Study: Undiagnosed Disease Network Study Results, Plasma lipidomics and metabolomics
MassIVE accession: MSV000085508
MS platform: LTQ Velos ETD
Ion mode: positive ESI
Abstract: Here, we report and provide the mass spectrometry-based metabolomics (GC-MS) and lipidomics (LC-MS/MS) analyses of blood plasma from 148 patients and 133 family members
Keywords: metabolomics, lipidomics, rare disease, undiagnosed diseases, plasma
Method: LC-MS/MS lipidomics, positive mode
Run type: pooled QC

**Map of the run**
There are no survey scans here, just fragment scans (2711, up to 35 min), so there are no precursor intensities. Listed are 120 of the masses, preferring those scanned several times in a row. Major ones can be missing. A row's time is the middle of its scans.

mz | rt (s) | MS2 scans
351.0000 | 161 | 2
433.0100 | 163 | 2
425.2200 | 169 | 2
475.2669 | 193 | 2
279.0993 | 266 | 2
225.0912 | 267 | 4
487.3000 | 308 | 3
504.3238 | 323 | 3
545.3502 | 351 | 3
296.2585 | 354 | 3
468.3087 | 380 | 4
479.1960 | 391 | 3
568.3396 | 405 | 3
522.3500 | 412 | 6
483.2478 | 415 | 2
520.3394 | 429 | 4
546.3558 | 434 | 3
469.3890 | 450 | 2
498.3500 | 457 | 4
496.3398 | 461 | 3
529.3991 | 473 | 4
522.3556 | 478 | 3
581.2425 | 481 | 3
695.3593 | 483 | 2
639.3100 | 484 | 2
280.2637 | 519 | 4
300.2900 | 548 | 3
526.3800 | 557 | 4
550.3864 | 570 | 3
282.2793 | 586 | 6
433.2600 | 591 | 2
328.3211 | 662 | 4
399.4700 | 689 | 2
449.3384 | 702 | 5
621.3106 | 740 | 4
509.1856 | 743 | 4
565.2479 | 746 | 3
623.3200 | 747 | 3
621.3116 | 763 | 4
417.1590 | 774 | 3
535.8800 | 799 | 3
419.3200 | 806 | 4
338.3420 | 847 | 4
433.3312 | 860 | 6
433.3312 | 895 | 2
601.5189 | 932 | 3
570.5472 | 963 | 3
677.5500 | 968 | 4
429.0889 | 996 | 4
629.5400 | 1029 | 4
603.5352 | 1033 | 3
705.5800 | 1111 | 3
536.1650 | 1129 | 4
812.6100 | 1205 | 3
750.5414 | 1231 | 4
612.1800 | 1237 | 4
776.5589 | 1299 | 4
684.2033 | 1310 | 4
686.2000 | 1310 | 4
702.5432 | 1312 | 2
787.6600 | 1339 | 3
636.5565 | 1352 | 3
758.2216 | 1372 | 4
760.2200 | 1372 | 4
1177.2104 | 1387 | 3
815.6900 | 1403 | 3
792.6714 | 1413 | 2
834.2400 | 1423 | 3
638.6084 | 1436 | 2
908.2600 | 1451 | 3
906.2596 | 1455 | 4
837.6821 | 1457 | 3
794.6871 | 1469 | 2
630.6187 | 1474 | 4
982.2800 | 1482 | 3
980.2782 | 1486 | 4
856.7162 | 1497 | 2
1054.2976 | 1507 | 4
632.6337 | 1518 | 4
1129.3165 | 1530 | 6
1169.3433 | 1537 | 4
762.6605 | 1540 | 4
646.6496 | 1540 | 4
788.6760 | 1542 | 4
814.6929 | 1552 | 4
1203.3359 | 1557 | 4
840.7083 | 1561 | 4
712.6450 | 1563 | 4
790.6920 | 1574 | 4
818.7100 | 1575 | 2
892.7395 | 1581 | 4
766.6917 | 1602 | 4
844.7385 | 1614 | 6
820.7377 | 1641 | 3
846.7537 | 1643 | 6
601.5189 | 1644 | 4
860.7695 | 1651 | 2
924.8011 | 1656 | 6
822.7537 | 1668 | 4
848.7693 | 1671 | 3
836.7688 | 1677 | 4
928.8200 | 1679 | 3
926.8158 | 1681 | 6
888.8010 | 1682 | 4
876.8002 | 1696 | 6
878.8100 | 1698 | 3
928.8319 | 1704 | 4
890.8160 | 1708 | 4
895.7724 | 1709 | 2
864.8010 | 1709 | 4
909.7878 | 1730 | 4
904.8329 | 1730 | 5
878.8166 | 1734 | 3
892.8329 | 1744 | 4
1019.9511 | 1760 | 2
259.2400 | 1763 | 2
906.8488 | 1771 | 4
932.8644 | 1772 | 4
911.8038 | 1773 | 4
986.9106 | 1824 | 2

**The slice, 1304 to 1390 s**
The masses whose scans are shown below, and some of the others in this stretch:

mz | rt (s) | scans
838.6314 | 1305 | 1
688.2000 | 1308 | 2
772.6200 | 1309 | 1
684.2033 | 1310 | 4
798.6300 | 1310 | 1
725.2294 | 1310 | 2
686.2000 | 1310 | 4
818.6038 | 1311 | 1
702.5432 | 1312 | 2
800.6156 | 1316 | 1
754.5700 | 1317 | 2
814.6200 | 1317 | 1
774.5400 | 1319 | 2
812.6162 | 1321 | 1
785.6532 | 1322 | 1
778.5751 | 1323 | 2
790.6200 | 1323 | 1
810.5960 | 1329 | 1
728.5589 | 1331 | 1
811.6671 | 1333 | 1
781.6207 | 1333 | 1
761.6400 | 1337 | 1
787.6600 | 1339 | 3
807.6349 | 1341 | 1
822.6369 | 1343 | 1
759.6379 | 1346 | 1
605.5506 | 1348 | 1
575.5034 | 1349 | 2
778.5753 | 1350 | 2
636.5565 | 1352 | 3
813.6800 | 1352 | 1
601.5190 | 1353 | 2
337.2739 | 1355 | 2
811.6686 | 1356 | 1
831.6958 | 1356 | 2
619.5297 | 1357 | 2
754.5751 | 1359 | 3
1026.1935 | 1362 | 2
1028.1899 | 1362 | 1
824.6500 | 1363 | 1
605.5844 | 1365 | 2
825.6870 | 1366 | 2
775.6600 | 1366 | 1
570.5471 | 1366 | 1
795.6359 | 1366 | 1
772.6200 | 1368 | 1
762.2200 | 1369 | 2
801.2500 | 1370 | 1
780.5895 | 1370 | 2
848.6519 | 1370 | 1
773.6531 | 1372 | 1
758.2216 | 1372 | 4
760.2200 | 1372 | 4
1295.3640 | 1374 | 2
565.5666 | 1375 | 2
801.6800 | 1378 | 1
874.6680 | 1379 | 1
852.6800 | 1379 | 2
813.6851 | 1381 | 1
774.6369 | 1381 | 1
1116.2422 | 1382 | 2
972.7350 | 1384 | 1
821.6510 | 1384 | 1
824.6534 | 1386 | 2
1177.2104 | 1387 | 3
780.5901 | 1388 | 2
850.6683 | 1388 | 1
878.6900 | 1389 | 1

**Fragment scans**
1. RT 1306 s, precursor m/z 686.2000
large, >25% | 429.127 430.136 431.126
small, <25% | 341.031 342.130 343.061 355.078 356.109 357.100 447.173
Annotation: Likely siloxane background ion. This scan alone may not settle the call.

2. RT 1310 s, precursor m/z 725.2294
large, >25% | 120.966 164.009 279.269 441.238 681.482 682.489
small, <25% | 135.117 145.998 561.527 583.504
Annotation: Ion formula probably C33H41O18+. This scan alone may not settle the call. Much of the strong signal is not assigned to this ion.

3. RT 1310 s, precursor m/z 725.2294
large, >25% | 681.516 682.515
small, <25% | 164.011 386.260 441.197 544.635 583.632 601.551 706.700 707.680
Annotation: Ion formula probably C33H41O18+. This scan alone may not settle the call. Much of the strong signal is not assigned to this ion.

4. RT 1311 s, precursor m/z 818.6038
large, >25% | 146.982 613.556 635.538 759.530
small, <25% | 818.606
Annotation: Likely formula C46H86NO7P ([M+Na]+, ion C46H86NNaO7P+). Likely class: Glycerophospholipids.

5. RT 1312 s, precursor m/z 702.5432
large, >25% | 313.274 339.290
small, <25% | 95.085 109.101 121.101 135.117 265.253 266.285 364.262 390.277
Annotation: Likely formula C39H76NO7P ([M+H]+, ion C39H77NO7P+). Likely class: Glycerophospholipids.

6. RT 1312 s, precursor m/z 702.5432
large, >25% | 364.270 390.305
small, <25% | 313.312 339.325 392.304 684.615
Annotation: The ion is C39H77NO7P+. This scan alone may not settle the call.

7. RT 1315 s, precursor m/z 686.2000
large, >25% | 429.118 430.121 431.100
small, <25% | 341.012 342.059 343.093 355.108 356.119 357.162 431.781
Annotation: Likely siloxane background ion. This scan alone may not settle the call.

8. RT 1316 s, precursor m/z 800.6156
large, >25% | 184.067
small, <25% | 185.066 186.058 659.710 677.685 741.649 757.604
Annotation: Ion formula probably C45H87NO8P+. This scan alone may not settle the call. Much of the strong signal is not assigned to this ion.

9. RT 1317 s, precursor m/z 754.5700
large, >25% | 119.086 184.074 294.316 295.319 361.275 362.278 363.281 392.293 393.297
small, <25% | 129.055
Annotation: Ion formula probably C43H81NO7P+. This scan alone may not settle the call.

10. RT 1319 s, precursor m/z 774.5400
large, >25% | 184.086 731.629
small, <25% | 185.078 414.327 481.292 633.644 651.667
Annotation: Ion formula probably C43H78NNaO7P+. This scan alone may not settle the call. Much of the strong signal is not assigned to this ion.

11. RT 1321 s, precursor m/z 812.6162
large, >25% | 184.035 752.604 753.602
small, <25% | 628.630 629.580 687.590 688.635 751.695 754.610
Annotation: Ion formula probably C46H87NO8P+. This scan alone may not settle the call.

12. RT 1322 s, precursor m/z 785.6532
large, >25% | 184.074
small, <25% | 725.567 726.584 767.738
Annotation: Likely the lipid SM 40:2;O2 (C45H89N2O6P, [M+H]+).

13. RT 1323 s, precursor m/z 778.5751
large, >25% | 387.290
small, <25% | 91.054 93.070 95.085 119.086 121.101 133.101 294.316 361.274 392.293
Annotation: The ion is C45H81NO7P+. Likely class: Glycerophospholipids.

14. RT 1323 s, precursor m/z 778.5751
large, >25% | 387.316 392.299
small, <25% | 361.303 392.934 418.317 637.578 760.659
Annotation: Ion formula probably C45H81NO7P+.

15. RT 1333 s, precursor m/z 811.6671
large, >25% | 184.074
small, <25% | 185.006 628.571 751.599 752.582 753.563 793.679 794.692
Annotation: sphingomyelin; SM 42:3;O2; C47H91N2O6P; [M+H]+.

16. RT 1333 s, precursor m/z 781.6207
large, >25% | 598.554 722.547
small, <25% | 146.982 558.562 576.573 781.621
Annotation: Likely formula C43H87N2O6P ([M+Na]+, ion C43H87N2NaO6P+). Likely class: Sphingolipids.

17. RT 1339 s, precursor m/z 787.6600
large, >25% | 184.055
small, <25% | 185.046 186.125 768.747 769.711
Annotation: Ion formula probably C45H90N2O6P+. What was isolated is the M+2 isotope of that ion.

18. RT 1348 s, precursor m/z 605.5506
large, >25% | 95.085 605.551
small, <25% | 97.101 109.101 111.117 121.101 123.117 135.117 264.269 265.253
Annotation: The ion is C39H73O4+. Likely class: Glycerolipids.

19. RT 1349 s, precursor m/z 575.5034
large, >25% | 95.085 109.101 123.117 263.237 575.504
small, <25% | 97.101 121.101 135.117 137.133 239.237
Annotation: The ion is C37H67O4+. Likely class: Glycerolipids.

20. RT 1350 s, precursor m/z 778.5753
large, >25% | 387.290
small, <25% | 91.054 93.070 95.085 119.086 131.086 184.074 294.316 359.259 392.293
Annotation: The ion is C45H81NO7P+. Likely class: Glycerophospholipids.

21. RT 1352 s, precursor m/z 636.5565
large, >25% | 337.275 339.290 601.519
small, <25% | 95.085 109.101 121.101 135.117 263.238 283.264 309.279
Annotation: DG 18:1_18:2, C39H70O5, [M+NH4]+; diacylglycerol by its class-specific fragments.

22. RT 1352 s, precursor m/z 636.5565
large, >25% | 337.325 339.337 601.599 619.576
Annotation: Ion formula probably C39H74NO5+. This scan alone may not settle the call. Much of the strong signal is not assigned to this ion.

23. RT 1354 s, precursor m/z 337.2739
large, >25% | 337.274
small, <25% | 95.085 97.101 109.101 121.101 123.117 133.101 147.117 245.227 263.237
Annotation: The ion is C21H37O3+.

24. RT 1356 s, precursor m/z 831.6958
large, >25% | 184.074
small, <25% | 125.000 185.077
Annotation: Likely formula C47H95N2O7P ([M+H]+, ion C47H96N2O7P+).

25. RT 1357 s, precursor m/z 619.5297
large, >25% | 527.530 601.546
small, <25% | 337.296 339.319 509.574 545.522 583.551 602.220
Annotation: Appears at about the same time as scan 21, and the two masses fit one molecule, C39H70O5, as [M+NH4]+ there and [M+H]+ here. From this scan alone: Likely inorganic or metal-containing ion.

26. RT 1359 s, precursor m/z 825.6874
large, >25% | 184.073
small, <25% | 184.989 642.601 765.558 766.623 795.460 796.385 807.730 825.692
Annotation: The ion is best explained as C48H94N2O6P+.

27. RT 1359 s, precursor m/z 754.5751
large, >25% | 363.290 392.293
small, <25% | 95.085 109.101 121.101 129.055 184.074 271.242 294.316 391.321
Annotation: The ion is C43H81NO7P+. Likely class: Glycerophospholipids.

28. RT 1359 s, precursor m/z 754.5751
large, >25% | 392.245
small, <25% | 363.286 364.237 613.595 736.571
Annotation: The ion is C43H81NO7P+. This scan alone may not settle the call.

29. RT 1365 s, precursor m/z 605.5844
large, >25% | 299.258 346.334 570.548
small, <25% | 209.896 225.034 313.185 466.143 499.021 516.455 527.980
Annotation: Likely inorganic or metal-containing ion. This scan alone may not settle the call.

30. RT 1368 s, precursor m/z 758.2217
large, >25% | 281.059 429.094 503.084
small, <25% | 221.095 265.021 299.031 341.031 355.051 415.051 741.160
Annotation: Likely siloxane background ion.

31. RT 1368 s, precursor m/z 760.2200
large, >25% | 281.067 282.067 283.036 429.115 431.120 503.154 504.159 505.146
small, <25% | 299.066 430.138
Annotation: Likely siloxane background ion. This scan alone may not settle the call.

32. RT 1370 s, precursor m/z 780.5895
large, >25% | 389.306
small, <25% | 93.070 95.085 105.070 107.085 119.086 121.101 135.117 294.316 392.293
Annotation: The ion is C45H83NO7P+. Likely class: Glycerophospholipids.

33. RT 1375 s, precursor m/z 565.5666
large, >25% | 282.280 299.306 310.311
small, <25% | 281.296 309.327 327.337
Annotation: Likely N-[2-(hexadecanoylamino)ethyl]octadecanamide, CCCCCCCCCCCCCCCCCC(=O)NCCNC(=O)CCCCCCCCCCCCCCC or a close isomer (C36H72N2O2, [M+H]+). Likely class: Fatty Acyls.

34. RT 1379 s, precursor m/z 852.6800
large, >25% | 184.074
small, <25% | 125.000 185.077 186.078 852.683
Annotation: Lipid: PC O-42:4 (C50H94NO7P, [M+H]+).

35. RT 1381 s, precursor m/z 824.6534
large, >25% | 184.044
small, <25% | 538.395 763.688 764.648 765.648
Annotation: Ion formula probably C48H91NO7P+. This scan alone may not settle the call.

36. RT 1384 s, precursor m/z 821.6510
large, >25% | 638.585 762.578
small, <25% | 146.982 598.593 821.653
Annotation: Likely formula C46H91N2O6P ([M+Na]+, ion C46H91N2NaO6P+). Likely class: Sphingolipids.

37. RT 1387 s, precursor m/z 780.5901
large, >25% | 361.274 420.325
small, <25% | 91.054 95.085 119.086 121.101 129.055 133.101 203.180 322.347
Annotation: The ion is C45H83NO7P+. Likely class: Glycerophospholipids.

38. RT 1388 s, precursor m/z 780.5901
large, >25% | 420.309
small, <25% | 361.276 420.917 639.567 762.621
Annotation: Likely the lipid PE 40:3 (C45H84NO8P, [M+H-H2O]+). This scan alone may not settle the call.

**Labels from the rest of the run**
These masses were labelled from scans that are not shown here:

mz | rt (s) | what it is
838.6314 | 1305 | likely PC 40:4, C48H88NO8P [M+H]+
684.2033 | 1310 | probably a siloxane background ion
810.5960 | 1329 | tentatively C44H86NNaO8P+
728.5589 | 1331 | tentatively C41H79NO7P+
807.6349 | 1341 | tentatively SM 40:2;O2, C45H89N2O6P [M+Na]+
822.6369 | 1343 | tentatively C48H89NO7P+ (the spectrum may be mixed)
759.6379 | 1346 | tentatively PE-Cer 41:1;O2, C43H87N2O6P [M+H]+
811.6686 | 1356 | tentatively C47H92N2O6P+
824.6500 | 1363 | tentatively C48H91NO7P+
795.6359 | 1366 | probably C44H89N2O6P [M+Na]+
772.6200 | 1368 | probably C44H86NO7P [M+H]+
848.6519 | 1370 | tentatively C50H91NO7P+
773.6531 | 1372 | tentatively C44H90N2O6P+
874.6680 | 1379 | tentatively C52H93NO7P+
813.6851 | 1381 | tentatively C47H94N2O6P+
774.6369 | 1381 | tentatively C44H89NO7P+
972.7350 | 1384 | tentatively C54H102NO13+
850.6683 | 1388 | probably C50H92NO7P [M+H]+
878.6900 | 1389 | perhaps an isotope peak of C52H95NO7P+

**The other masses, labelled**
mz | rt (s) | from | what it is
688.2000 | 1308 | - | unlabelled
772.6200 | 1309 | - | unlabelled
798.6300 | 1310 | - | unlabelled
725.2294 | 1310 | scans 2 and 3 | tentatively C33H41O18+ (the spectrum may be mixed)
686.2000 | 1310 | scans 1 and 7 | probably a siloxane background ion
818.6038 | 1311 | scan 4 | probably C46H86NO7P [M+Na]+
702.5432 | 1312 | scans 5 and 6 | probably C39H76NO7P [M+H]+
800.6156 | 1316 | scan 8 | tentatively C45H87NO8P+ (the spectrum may be mixed)
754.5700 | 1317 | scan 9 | tentatively C43H81NO7P+
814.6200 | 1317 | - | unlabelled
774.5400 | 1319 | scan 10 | tentatively C43H78NNaO7P+ (the spectrum may be mixed)
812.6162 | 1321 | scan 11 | tentatively C46H87NO8P+
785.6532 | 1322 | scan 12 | likely SM 40:2;O2, C45H89N2O6P [M+H]+
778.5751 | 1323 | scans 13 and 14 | C45H81NO7P+
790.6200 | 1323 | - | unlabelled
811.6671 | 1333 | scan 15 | SM 42:3;O2, C47H91N2O6P [M+H]+
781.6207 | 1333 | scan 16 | probably C43H87N2O6P [M+Na]+
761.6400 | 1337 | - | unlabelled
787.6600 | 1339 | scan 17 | perhaps an isotope peak of C45H90N2O6P+
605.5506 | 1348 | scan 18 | C39H73O4+
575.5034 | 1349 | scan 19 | C37H67O4+
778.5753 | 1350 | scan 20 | C45H81NO7P+
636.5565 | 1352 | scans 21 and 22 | DG 18:1_18:2, C39H70O5 [M+NH4]+
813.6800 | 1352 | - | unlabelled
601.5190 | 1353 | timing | probably [M+H-H2O]+ of the molecule that gives 636.5565 (DG 18:1_18:2)
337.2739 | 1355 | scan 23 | C21H37O3+
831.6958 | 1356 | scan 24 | probably C47H95N2O7P [M+H]+
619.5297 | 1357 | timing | probably [M+H]+ of the molecule that gives 636.5565 (DG 18:1_18:2)
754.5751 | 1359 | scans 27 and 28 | C43H81NO7P+
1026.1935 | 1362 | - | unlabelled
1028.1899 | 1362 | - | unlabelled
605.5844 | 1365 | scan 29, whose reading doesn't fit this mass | unlabelled
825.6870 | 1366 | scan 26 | C48H94N2O6P+
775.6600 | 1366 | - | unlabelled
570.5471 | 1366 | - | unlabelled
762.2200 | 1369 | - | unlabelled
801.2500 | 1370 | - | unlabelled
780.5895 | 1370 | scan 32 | C45H83NO7P+
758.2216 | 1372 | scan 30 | probably a siloxane background ion
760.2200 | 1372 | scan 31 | probably a siloxane background ion
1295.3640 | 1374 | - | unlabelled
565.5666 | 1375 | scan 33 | likely N-[2-(hexadecanoylamino)ethyl]octadecanamide or an isomer, C36H72N2O2 [M+H]+, usually a lab contaminant
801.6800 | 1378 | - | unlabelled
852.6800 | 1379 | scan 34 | PC O-42:4, C50H94NO7P [M+H]+
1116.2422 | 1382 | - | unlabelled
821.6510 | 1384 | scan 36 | probably C46H91N2O6P [M+Na]+
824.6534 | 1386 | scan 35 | tentatively C48H91NO7P+
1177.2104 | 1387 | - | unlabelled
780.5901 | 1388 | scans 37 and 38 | likely PE 40:3, C45H84NO8P [M+H-H2O]+

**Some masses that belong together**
- At 1352 s, 3 masses probably come from one molecule, DG 18:1_18:2 (C39H70O5): 636.5565 [M+NH4]+, 619.5297 [M+H]+ and 601.5190 [M+H-H2O]+.